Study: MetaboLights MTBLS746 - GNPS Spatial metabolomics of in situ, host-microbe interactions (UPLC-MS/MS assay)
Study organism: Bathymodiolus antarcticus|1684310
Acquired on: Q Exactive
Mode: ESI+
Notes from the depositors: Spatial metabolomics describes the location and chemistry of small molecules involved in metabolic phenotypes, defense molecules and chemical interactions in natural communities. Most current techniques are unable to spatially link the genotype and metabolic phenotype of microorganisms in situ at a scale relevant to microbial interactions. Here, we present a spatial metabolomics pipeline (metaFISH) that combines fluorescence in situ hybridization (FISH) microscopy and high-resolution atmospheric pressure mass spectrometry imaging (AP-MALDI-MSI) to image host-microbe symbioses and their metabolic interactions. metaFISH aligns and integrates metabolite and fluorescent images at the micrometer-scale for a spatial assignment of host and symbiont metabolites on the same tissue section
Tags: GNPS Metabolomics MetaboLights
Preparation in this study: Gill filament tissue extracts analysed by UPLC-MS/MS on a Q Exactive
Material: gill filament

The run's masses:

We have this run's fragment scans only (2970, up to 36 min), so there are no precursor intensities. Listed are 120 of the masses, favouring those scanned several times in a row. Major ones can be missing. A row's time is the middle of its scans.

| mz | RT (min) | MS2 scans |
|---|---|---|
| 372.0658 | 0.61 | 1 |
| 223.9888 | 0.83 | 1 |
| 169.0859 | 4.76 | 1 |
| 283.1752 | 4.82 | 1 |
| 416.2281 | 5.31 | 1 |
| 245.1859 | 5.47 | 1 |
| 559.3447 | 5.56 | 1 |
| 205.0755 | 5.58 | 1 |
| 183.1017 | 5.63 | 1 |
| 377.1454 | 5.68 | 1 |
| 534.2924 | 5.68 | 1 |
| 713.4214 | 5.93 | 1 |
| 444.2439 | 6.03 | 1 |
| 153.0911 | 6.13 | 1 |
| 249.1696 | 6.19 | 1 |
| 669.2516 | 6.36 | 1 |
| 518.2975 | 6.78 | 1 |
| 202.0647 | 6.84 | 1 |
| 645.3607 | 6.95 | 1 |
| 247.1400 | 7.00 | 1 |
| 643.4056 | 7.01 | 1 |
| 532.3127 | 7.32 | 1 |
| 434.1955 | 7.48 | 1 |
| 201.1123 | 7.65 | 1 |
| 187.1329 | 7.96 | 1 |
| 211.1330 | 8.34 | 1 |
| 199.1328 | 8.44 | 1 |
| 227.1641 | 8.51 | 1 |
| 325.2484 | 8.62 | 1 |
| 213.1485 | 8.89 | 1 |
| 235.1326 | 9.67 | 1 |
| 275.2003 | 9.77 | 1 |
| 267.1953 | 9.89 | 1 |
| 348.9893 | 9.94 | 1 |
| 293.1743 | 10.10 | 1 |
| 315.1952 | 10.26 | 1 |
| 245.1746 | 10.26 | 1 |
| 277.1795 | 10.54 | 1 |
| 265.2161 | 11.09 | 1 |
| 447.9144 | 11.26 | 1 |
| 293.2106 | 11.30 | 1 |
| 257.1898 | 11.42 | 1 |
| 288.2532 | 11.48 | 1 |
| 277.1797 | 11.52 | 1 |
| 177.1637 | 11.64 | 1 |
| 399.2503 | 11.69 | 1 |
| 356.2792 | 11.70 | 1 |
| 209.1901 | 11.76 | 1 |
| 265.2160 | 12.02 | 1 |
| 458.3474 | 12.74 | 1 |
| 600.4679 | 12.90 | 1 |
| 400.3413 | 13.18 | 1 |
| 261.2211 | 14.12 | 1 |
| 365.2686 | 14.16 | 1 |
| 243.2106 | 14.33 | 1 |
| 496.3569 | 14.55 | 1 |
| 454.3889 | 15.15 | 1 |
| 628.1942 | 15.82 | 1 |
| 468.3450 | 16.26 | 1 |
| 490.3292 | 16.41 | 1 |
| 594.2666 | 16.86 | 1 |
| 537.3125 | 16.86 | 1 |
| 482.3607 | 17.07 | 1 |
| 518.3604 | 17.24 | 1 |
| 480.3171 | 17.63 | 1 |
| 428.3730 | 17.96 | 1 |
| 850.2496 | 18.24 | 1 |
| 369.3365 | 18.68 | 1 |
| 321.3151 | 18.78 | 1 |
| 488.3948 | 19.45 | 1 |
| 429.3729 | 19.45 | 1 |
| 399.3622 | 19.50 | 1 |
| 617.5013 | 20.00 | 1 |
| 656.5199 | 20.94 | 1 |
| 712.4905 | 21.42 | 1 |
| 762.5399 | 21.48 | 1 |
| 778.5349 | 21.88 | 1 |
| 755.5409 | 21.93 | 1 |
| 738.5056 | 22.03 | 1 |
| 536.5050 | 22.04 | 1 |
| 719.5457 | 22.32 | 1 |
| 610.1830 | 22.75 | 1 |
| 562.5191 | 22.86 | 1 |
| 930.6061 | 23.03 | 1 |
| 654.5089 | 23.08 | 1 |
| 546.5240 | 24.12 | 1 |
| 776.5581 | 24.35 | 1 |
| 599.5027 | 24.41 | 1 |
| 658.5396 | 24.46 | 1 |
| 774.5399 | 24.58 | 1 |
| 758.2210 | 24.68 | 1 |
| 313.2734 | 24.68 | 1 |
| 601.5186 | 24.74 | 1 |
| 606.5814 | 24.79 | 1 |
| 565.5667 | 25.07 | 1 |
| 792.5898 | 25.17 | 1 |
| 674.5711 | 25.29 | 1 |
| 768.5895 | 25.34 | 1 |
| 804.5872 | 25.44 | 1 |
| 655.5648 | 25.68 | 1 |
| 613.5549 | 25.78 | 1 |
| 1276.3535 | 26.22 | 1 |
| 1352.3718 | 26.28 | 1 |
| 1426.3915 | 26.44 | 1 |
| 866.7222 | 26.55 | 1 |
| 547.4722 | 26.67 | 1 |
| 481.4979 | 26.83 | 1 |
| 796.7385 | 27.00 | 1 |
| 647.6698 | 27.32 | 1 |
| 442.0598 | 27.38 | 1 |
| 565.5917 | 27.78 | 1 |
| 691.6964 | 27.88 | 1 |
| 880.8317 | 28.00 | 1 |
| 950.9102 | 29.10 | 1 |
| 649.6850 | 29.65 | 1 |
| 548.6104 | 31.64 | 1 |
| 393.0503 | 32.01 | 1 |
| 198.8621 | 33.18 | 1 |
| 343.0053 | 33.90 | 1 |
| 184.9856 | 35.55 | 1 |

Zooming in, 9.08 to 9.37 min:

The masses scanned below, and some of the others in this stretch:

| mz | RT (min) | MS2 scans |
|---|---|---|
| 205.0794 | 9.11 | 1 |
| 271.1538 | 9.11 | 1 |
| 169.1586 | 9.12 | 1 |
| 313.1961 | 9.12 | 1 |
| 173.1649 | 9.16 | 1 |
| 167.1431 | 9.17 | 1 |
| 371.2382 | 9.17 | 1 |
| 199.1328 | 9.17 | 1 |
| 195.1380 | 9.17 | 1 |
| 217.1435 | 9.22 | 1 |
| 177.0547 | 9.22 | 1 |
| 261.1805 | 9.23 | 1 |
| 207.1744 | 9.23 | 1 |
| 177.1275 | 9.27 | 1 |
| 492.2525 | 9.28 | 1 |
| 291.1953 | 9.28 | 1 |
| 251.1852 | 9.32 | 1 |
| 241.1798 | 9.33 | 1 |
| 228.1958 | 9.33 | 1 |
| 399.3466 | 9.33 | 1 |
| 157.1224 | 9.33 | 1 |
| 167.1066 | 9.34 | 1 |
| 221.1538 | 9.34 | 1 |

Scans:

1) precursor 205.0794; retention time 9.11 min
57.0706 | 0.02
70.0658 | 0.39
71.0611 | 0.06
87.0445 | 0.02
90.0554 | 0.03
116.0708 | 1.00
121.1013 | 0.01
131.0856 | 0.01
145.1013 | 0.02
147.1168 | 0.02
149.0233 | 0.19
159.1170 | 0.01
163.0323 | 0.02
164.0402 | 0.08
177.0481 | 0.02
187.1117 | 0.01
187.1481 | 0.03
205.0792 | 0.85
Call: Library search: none. No confident formula.

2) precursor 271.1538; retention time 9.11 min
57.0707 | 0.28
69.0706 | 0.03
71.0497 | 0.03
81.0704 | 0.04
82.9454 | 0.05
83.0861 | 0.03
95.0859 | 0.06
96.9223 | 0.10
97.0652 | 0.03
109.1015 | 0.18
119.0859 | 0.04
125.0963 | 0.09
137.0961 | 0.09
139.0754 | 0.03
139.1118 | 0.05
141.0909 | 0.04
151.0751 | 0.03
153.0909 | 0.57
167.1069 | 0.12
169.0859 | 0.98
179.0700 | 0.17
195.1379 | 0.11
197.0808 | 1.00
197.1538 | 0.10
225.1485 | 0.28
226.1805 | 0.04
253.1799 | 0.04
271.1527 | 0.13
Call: Ion C14H23O5+, likely [M+H]+ of C14H22O5; structure open. Confidence 0.85.
Assigned peaks:
- m/z 271.1527 C14H23O5+ (precursor)
- m/z 225.1485 C13H21O3+
- m/z 197.1538 C12H21O2+
- m/z 197.0808 C10H13O4+
- m/z 195.1379 C12H19O2+
- m/z 169.0859 C9H13O3+
- m/z 167.1069 C10H15O2+
- m/z 153.0909 C9H13O2+
- m/z 141.0909 C8H13O2+
- m/z 139.1118 C9H15O+
- m/z 137.0961 C9H13O+
- m/z 125.0963 C8H13O+
- m/z 109.1015 C8H13+
- m/z 95.0859 C7H11+
- m/z 81.0704 C6H9+
- m/z 57.0707 C4H9+

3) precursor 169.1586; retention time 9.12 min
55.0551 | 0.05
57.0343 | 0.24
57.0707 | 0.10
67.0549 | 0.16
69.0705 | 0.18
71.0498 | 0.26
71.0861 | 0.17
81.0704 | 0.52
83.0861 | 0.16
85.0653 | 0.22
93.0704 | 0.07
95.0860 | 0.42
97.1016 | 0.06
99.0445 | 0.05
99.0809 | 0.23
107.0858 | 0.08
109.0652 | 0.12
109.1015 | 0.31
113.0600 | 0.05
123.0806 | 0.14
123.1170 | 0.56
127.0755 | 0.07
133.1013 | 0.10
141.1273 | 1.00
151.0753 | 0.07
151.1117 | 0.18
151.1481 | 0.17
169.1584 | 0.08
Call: Ion formula C11H21O+; adduct and structure open. Confidence 1.00.
Assigned peaks:
- m/z 169.1584 C11H21O+ (precursor)
- m/z 151.1481 C11H19+
- m/z 141.1273 C9H17O+
- m/z 123.1170 C9H15+
- m/z 109.1015 C8H13+
- m/z 107.0858 C8H11+
- m/z 99.0809 C6H11O+
- m/z 97.1016 C7H13+
- m/z 95.0860 C7H11+
- m/z 85.0653 C5H9O+
- m/z 83.0861 C6H11+
- m/z 81.0704 C6H9+
- m/z 71.0861 C5H11+
- m/z 71.0498 C4H7O+
- m/z 69.0705 C5H9+
- m/z 67.0549 C5H7+
- m/z 57.0707 C4H9+
- m/z 57.0343 C3H5O+
- m/z 55.0551 C4H7+

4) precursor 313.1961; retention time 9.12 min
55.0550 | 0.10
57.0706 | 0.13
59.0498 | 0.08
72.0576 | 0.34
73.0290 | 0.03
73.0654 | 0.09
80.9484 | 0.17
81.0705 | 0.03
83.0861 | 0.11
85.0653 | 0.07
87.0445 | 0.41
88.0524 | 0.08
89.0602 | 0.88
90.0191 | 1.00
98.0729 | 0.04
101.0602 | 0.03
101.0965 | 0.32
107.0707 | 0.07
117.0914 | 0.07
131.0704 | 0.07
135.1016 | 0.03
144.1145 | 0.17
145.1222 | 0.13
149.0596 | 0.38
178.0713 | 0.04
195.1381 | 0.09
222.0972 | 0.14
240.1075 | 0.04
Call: Ion C12H29N2O7+, likely [M+NH4]+ of C12H25NO7; structure open. Confidence 0.87.
Possible structures for C12H25NO7 [M+NH4]+ (probability):
- CCCCOCCOCCOCCOCCO[N+](=O)[O-] (in silico) (0.22)
- not listed (0.78)
Assigned peaks:
- m/z 149.0596 C9H9O2+
- m/z 145.1222 C8H17O2+
- m/z 131.0704 C6H11O3+
- m/z 117.0914 C6H13O2+
- m/z 107.0707 C4H11O3+
- m/z 101.0965 C6H13O+
- m/z 90.0191 C2H4NO3+
- m/z 89.0602 C4H9O2+
- m/z 87.0445 C4H7O2+
- m/z 85.0653 C5H9O+
- m/z 83.0861 C6H11+
- m/z 73.0654 C4H9O+
- m/z 59.0498 C3H7O+
- m/z 57.0706 C4H9+
- m/z 55.0550 C4H7+

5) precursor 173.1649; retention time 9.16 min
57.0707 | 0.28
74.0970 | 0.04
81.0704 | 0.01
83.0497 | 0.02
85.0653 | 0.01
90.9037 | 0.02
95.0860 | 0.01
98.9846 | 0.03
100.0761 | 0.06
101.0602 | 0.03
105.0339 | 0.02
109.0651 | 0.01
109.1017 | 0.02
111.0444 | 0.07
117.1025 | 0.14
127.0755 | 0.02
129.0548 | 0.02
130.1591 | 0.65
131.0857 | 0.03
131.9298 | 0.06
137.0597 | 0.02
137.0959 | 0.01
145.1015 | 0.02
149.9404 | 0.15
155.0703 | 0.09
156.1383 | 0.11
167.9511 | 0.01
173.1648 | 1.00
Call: Ion C9H21N2O+, likely [M+H]+ of C9H20N2O; structure open. Confidence 0.97. Class: Organic carbonic acids and derivatives.
Possible structures for C9H20N2O [M+H]+ (probability):
- 1,1-dibutylurea, CCCCN(CCCC)C(N)=O (0.26)
- not listed (0.74)
Assigned peaks:
- m/z 173.1648 C9H21N2O+ (precursor)
- m/z 156.1383 C9H18NO+
- m/z 130.1591 C8H20N+
- m/z 117.1025 C5H13N2O+
- m/z 100.0761 C5H10NO+
- m/z 74.0970 C4H12N+
- m/z 57.0707 C4H9+

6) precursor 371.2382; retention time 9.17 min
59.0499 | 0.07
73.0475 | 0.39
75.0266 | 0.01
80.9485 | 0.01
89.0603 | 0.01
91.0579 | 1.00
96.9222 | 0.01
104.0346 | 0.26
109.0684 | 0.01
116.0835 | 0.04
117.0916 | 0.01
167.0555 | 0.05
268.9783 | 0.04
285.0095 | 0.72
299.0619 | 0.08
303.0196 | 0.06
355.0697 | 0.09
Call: Likely siloxane background ion. Confidence 0.95.

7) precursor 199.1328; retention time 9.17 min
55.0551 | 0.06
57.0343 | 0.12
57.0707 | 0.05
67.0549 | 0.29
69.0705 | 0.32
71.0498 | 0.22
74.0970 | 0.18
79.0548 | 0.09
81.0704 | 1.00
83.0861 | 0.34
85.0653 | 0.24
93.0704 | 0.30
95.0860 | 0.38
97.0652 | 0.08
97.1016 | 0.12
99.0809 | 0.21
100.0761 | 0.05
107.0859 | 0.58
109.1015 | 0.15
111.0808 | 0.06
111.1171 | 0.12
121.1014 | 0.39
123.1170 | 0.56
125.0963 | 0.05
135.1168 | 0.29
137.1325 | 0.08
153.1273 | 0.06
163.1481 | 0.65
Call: Ion C11H19O3+, likely [M+H]+ of C11H18O3; structure open. Confidence 0.82.
Assigned peaks:
- m/z 153.1273 C10H17O+
- m/z 137.1325 C10H17+
- m/z 135.1168 C10H15+
- m/z 125.0963 C8H13O+
- m/z 123.1170 C9H15+
- m/z 121.1014 C9H13+
- m/z 111.1171 C8H15+
- m/z 111.0808 C7H11O+
- m/z 109.1015 C8H13+
- m/z 107.0859 C8H11+
- m/z 99.0809 C6H11O+
- m/z 97.1016 C7H13+
- m/z 97.0652 C6H9O+
- m/z 95.0860 C7H11+
- m/z 93.0704 C7H9+
- m/z 85.0653 C5H9O+
- m/z 83.0861 C6H11+
- m/z 81.0704 C6H9+
- m/z 79.0548 C6H7+
- m/z 71.0498 C4H7O+
- m/z 69.0705 C5H9+
- m/z 67.0549 C5H7+
- m/z 57.0707 C4H9+
- m/z 57.0343 C3H5O+
- m/z 55.0551 C4H7+

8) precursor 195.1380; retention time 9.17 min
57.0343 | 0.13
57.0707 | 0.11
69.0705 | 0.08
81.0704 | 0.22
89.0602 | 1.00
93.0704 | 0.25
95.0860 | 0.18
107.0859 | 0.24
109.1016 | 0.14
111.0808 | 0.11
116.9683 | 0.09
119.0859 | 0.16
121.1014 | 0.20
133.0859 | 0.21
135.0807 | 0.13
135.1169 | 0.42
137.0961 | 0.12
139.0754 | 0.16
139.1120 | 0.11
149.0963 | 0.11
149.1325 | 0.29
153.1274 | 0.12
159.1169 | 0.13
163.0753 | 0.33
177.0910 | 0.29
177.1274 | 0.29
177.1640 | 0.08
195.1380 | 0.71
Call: Ion C12H19O2+, likely [M+H]+ of C12H18O2; structure open. Confidence 0.88.
Assigned peaks:
- m/z 195.1380 C12H19O2+ (precursor)
- m/z 177.1274 C12H17O+
- m/z 159.1169 C12H15+
- m/z 153.1274 C10H17O+
- m/z 149.1325 C11H17+
- m/z 149.0963 C10H13O+
- m/z 139.1120 C9H15O+
- m/z 139.0754 C8H11O2+
- m/z 137.0961 C9H13O+
- m/z 135.1169 C10H15+
- m/z 135.0807 C9H11O+
- m/z 121.1014 C9H13+
- m/z 119.0859 C9H11+
- m/z 111.0808 C7H11O+
- m/z 109.1016 C8H13+
- m/z 107.0859 C8H11+
- m/z 95.0860 C7H11+
- m/z 93.0704 C7H9+
- m/z 81.0704 C6H9+
- m/z 69.0705 C5H9+
- m/z 57.0707 C4H9+
- m/z 57.0343 C3H5O+

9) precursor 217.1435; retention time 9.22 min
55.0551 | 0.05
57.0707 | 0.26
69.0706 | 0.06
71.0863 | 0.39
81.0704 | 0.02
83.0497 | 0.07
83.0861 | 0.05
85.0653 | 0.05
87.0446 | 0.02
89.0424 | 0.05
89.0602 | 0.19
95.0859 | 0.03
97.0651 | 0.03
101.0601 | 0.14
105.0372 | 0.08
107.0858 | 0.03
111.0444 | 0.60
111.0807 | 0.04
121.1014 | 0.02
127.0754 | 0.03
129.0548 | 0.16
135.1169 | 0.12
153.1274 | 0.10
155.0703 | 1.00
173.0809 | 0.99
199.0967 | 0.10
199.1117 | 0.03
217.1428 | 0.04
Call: Ion C11H21O4+, likely [M+H]+ of C11H20O4; structure open. Confidence 0.97.
Assigned peaks:
- m/z 217.1428 C11H21O4+ (precursor)
- m/z 173.0809 C8H13O4+
- m/z 155.0703 C8H11O3+
- m/z 153.1274 C10H17O+
- m/z 135.1169 C10H15+
- m/z 129.0548 C6H9O3+
- m/z 111.0444 C6H7O2+
- m/z 101.0601 C5H9O2+
- m/z 89.0602 C4H9O2+
- m/z 85.0653 C5H9O+
- m/z 83.0861 C6H11+
- m/z 83.0497 C5H7O+
- m/z 71.0863 C5H11+
- m/z 69.0706 C5H9+
- m/z 57.0707 C4H9+
- m/z 55.0551 C4H7+

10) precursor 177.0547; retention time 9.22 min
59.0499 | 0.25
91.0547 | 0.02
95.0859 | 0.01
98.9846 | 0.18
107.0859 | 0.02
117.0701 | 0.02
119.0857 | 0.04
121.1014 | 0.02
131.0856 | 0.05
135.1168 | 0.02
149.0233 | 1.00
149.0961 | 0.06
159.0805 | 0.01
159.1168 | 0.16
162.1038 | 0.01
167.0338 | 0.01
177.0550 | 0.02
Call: Tentatively Monoethyl phthalate, CCOC(=O)c1ccccc1C(=O)O (C10H10O4, [M+H-H2O]+). This scan alone may not settle the call. Confidence 0.60.
Possible structures for C10H10O4 [M+H-H2O]+ (probability):
- Monoethyl phthalate, CCOC(=O)c1ccccc1C(=O)O (0.60)
- not listed (0.40)
Assigned peaks:
- m/z 177.0550 C10H9O3+ (precursor)
- m/z 149.0233 C8H5O3+

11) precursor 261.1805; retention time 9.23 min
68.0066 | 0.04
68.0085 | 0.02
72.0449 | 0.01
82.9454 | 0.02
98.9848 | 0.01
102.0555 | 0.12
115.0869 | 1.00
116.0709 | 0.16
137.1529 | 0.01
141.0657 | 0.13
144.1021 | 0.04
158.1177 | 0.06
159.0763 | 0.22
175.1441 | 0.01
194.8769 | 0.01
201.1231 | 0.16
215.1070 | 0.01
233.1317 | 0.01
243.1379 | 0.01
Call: Ion formula C12H25N2O4+; adduct and structure open. Confidence 0.97.
Assigned peaks:
- m/z 201.1231 C9H17N2O3+
- m/z 159.0763 C6H11N2O3+
- m/z 158.1177 C8H16NO2+
- m/z 141.0657 C6H9N2O2+
- m/z 116.0709 C5H10NO2+
- m/z 115.0869 C5H11N2O+
- m/z 102.0555 C4H8NO2+

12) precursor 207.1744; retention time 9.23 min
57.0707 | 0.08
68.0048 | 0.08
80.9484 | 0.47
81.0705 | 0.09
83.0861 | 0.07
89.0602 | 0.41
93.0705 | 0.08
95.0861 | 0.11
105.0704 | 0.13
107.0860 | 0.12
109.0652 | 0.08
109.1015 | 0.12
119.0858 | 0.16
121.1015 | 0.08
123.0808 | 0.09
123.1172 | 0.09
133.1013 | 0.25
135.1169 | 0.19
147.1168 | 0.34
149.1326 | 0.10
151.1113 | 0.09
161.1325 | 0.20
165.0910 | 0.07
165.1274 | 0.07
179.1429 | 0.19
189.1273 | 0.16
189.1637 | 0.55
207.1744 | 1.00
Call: Ion formula C14H23O+; adduct and structure open. Confidence 1.00.
Assigned peaks:
- m/z 207.1744 C14H23O+ (precursor)
- m/z 189.1637 C14H21+
- m/z 179.1429 C12H19O+
- m/z 165.1274 C11H17O+
- m/z 161.1325 C12H17+
- m/z 151.1113 C10H15O+
- m/z 149.1326 C11H17+
- m/z 147.1168 C11H15+
- m/z 135.1169 C10H15+
- m/z 133.1013 C10H13+
- m/z 123.1172 C9H15+
- m/z 123.0808 C8H11O+
- m/z 121.1015 C9H13+
- m/z 119.0858 C9H11+
- m/z 109.1015 C8H13+
- m/z 109.0652 C7H9O+
- m/z 107.0860 C8H11+
- m/z 105.0704 C8H9+
- m/z 95.0861 C7H11+
- m/z 93.0705 C7H9+
- m/z 83.0861 C6H11+
- m/z 81.0705 C6H9+
- m/z 57.0707 C4H9+

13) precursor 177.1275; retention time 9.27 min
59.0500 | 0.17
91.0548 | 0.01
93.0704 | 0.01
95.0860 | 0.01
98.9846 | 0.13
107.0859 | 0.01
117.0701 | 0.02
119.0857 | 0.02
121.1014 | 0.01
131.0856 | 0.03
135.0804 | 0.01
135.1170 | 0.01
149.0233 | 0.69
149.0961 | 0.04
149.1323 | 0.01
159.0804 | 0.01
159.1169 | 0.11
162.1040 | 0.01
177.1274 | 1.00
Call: Ion formula C12H17O+; adduct and structure open.

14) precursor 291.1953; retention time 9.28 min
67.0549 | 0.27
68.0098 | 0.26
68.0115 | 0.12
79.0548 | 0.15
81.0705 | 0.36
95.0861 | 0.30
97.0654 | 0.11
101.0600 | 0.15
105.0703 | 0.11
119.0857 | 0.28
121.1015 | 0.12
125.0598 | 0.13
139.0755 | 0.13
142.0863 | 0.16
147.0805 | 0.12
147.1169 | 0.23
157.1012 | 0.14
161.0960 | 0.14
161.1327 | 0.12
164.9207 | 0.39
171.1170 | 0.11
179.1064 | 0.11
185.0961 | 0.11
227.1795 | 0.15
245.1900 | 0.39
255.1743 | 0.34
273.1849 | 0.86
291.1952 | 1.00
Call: Ion formula C18H27O3+; adduct and structure open. Confidence 0.99.
Possible structures (probability):
- CCCCCC(O)C=CC1=C(CCCCC(=O)O)CCC1=O as [M+H-H2O]+ (0.06)
- CCCCCC1=C(C=CC(O)CCCCC(=O)O)C(=O)CC1 as [M+H-H2O]+ (0.04)
- oxabolone, CC12CCC3C4CCC(=O)C(O)=C4CCC3C1CCC2O as [M+H]+ (0.03)
- not listed (0.87)
Assigned peaks:
- m/z 291.1952 C18H27O3+ (precursor)
- m/z 273.1849 C18H25O2+
- m/z 255.1743 C18H23O+
- m/z 245.1900 C17H25O+
- m/z 227.1795 C17H23+
- m/z 179.1064 C11H15O2+
- m/z 171.1170 C13H15+
- m/z 161.1327 C12H17+
- m/z 161.0960 C11H13O+
- m/z 157.1012 C12H13+
- m/z 147.1169 C11H15+
- m/z 147.0805 C10H11O+
- m/z 139.0755 C8H11O2+
- m/z 125.0598 C7H9O2+
- m/z 121.1015 C9H13+
- m/z 119.0857 C9H11+
- m/z 105.0703 C8H9+
- m/z 101.0600 C5H9O2+
- m/z 97.0654 C6H9O+
- m/z 95.0861 C7H11+
- m/z 81.0705 C6H9+
- m/z 79.0548 C6H7+
- m/z 67.0549 C5H7+

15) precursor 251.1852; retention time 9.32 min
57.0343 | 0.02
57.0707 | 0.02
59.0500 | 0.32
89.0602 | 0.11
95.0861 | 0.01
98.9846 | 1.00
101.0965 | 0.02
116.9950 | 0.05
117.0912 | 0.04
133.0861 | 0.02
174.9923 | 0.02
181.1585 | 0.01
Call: Ion C12H27O5+, likely [M+H]+ of C12H26O5; structure open. Some main peaks are unassigned, so the spectrum may be mixed.

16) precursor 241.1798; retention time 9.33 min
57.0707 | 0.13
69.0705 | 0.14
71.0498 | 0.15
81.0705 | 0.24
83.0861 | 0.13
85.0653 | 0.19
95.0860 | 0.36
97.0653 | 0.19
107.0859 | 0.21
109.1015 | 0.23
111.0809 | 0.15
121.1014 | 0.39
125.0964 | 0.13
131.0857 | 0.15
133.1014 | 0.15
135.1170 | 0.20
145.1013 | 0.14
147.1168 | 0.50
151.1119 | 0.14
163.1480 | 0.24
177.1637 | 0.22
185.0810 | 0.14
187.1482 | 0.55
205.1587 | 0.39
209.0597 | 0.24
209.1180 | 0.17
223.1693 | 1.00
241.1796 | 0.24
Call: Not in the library, but it fragments like FA 18:2;O offset by -56.0626 = -C4H8. Formula C14H24O3, [M+H]+. The link is tentative.
Assigned peaks:
- m/z 241.1796 C14H25O3+ (precursor)
- m/z 223.1693 C14H23O2+
- m/z 205.1587 C14H21O+
- m/z 187.1482 C14H19+
- m/z 177.1637 C13H21+
- m/z 163.1480 C12H19+
- m/z 151.1119 C10H15O+
- m/z 147.1168 C11H15+
- m/z 145.1013 C11H13+
- m/z 135.1170 C10H15+
- m/z 131.0857 C10H11+
- m/z 125.0964 C8H13O+
- m/z 121.1014 C9H13+
- m/z 111.0809 C7H11O+
- m/z 109.1015 C8H13+
- m/z 107.0859 C8H11+
- m/z 97.0653 C6H9O+
- m/z 95.0860 C7H11+
- m/z 83.0861 C6H11+
- m/z 81.0705 C6H9+
- m/z 71.0498 C4H7O+

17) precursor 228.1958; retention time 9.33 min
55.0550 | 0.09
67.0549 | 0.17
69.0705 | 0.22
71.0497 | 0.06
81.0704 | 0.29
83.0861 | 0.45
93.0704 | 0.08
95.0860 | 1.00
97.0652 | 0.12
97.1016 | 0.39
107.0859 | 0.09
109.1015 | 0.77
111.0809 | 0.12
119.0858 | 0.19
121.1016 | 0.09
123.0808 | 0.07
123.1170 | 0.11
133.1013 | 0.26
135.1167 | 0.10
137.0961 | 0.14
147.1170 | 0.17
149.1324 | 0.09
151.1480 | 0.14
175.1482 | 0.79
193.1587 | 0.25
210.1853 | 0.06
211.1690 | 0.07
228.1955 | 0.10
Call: Ion formula C13H26NO2+; adduct and structure open. Confidence 1.00. Class: Fatty Acyls.
Assigned peaks:
- m/z 228.1955 C13H26NO2+ (precursor)
- m/z 211.1690 C13H23O2+
- m/z 210.1853 C13H24NO+
- m/z 193.1587 C13H21O+
- m/z 175.1482 C13H19+
- m/z 151.1480 C11H19+
- m/z 149.1324 C11H17+
- m/z 147.1170 C11H15+
- m/z 135.1167 C10H15+
- m/z 133.1013 C10H13+
- m/z 123.1170 C9H15+
- m/z 123.0808 C8H11O+
- m/z 121.1016 C9H13+
- m/z 119.0858 C9H11+
- m/z 111.0809 C7H11O+
- m/z 109.1015 C8H13+
- m/z 107.0859 C8H11+
- m/z 97.1016 C7H13+
- m/z 97.0652 C6H9O+
- m/z 95.0860 C7H11+
- m/z 93.0704 C7H9+
- m/z 83.0861 C6H11+
- m/z 81.0704 C6H9+
- m/z 71.0497 C4H7O+
- m/z 69.0705 C5H9+
- m/z 67.0549 C5H7+
- m/z 55.0550 C4H7+

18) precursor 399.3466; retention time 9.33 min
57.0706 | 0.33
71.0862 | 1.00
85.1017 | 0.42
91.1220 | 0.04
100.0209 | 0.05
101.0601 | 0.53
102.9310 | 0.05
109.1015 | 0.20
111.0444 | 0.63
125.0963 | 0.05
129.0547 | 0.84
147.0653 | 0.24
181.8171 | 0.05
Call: Ion C24H47O4+, likely [M+H]+ of C24H46O4; structure open. Confidence 0.99. Class: Fatty Acyls.
Possible structures for C24H46O4 [M+H]+ (probability):
- bis(7-methyloctyl) hexanedioate, CC(C)CCCCCCOC(=O)CCCCC(=O)OCCCCCCC(C)C (0.16)
- dinonyl hexanedioate, CCCCCCCCCOC(=O)CCCCC(=O)OCCCCCCCCC (0.03)
- not listed (0.81)
Assigned peaks:
- m/z 147.0653 C6H11O4+
- m/z 129.0547 C6H9O3+
- m/z 125.0963 C8H13O+
- m/z 111.0444 C6H7O2+
- m/z 109.1015 C8H13+
- m/z 101.0601 C5H9O2+
- m/z 85.1017 C6H13+
- m/z 71.0862 C5H11+
- m/z 57.0706 C4H9+

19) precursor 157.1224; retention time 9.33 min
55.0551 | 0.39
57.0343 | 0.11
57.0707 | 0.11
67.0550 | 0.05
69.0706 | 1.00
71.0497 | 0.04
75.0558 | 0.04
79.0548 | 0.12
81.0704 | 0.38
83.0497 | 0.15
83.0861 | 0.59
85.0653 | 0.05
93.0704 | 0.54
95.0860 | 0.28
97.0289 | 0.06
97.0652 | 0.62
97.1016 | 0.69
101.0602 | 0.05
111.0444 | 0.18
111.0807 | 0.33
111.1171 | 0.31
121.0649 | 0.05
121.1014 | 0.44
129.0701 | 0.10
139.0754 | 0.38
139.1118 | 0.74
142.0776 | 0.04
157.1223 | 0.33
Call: Ion C9H17O2+, likely [M+H]+ of C9H16O2; structure open. Confidence 0.97.
Assigned peaks:
- m/z 157.1223 C9H17O2+ (precursor)
- m/z 139.1118 C9H15O+
- m/z 121.1014 C9H13+
- m/z 111.1171 C8H15+
- m/z 111.0807 C7H11O+
- m/z 101.0602 C5H9O2+
- m/z 97.1016 C7H13+
- m/z 97.0652 C6H9O+
- m/z 95.0860 C7H11+
- m/z 93.0704 C7H9+
- m/z 85.0653 C5H9O+
- m/z 83.0861 C6H11+
- m/z 83.0497 C5H7O+
- m/z 81.0704 C6H9+
- m/z 79.0548 C6H7+
- m/z 69.0706 C5H9+
- m/z 67.0550 C5H7+
- m/z 57.0707 C4H9+
- m/z 57.0343 C3H5O+
- m/z 55.0551 C4H7+

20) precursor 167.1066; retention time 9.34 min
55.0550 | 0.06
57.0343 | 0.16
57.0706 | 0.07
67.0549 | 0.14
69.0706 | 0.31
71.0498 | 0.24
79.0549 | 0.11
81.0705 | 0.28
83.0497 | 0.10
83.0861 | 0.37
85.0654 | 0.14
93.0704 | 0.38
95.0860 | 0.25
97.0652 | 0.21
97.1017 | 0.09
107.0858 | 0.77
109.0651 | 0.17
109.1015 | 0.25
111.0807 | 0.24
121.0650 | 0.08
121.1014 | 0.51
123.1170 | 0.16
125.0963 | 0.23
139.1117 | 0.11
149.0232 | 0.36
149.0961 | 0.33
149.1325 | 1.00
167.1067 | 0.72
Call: Ion formula C10H15O2+; adduct and structure open. Confidence 0.99.
Assigned peaks:
- m/z 167.1067 C10H15O2+ (precursor)
- m/z 149.0961 C10H13O+
- m/z 139.1117 C9H15O+
- m/z 125.0963 C8H13O+
- m/z 123.1170 C9H15+
- m/z 121.1014 C9H13+
- m/z 121.0650 C8H9O+
- m/z 111.0807 C7H11O+
- m/z 109.1015 C8H13+
- m/z 109.0651 C7H9O+
- m/z 107.0858 C8H11+
- m/z 97.1017 C7H13+
- m/z 97.0652 C6H9O+
- m/z 95.0860 C7H11+
- m/z 93.0704 C7H9+
- m/z 85.0654 C5H9O+
- m/z 83.0861 C6H11+
- m/z 83.0497 C5H7O+
- m/z 81.0705 C6H9+
- m/z 79.0549 C6H7+
- m/z 71.0498 C4H7O+
- m/z 69.0706 C5H9+
- m/z 67.0549 C5H7+
- m/z 57.0706 C4H9+
- m/z 57.0343 C3H5O+
- m/z 55.0550 C4H7+

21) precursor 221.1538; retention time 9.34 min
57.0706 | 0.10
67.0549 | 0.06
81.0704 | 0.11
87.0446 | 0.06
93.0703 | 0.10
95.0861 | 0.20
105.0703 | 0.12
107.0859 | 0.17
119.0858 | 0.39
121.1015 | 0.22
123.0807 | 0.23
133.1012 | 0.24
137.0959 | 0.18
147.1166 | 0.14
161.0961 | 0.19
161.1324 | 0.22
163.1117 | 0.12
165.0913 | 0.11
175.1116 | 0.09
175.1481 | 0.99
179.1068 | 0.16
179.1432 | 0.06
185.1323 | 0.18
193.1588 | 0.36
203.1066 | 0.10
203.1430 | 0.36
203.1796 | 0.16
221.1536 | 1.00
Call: Ion formula C14H21O2+; adduct and structure open. Confidence 1.00.
Assigned peaks:
- m/z 221.1536 C14H21O2+ (precursor)
- m/z 203.1430 C14H19O+
- m/z 193.1588 C13H21O+
- m/z 185.1323 C14H17+
- m/z 179.1432 C12H19O+
- m/z 179.1068 C11H15O2+
- m/z 175.1481 C13H19+
- m/z 175.1116 C12H15O+
- m/z 165.0913 C10H13O2+
- m/z 163.1117 C11H15O+
- m/z 161.1324 C12H17+
- m/z 161.0961 C11H13O+
- m/z 147.1166 C11H15+
- m/z 137.0959 C9H13O+
- m/z 133.1012 C10H13+
- m/z 123.0807 C8H11O+
- m/z 121.1015 C9H13+
- m/z 119.0858 C9H11+
- m/z 107.0859 C8H11+
- m/z 105.0703 C8H9+
- m/z 95.0861 C7H11+
- m/z 93.0703 C7H9+
- m/z 87.0446 C4H7O2+
- m/z 81.0704 C6H9+
- m/z 67.0549 C5H7+
- m/z 57.0706 C4H9+

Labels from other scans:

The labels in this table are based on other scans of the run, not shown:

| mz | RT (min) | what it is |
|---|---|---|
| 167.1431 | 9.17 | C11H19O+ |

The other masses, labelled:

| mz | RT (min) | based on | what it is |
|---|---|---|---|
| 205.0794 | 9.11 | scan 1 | unknown |
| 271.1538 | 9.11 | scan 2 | probably C14H22O5 [M+H]+ |
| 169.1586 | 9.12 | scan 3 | C11H21O+ |
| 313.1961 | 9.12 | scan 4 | probably C12H25NO7 [M+NH4]+ |
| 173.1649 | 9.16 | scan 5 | probably C9H20N2O [M+H]+ |
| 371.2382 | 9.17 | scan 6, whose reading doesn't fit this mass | unknown |
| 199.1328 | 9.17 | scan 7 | probably C11H18O3 [M+H]+ |
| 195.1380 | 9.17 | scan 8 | probably C12H18O2 [M+H]+ |
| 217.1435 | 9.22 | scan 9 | probably C11H20O4 [M+H]+ |
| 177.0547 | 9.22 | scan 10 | tentatively Monoethyl phthalate, C10H10O4 [M+H-H2O]+, usually a lab contaminant |
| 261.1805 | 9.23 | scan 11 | C12H25N2O4+ |
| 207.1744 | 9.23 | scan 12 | C14H23O+ |
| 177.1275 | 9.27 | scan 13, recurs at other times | probably C12H17O+ (perhaps background, or a peak's tail) |
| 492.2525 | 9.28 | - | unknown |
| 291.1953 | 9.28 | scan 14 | C18H27O3+ |
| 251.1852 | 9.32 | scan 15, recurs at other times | probably C12H26O5 [M+H]+ (the spectrum may be mixed) (perhaps background, or a peak's tail) |
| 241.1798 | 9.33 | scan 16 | probably C14H24O3 [M+H]+ |
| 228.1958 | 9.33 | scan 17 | C13H26NO2+ |
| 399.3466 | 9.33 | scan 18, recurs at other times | probably C24H46O4 [M+H]+ (perhaps background, or a peak's tail) |
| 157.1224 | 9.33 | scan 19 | probably C9H16O2 [M+H]+ |
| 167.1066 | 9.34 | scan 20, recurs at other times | C10H15O2+ (perhaps background, or a peak's tail) |
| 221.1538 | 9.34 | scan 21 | C14H21O2+ |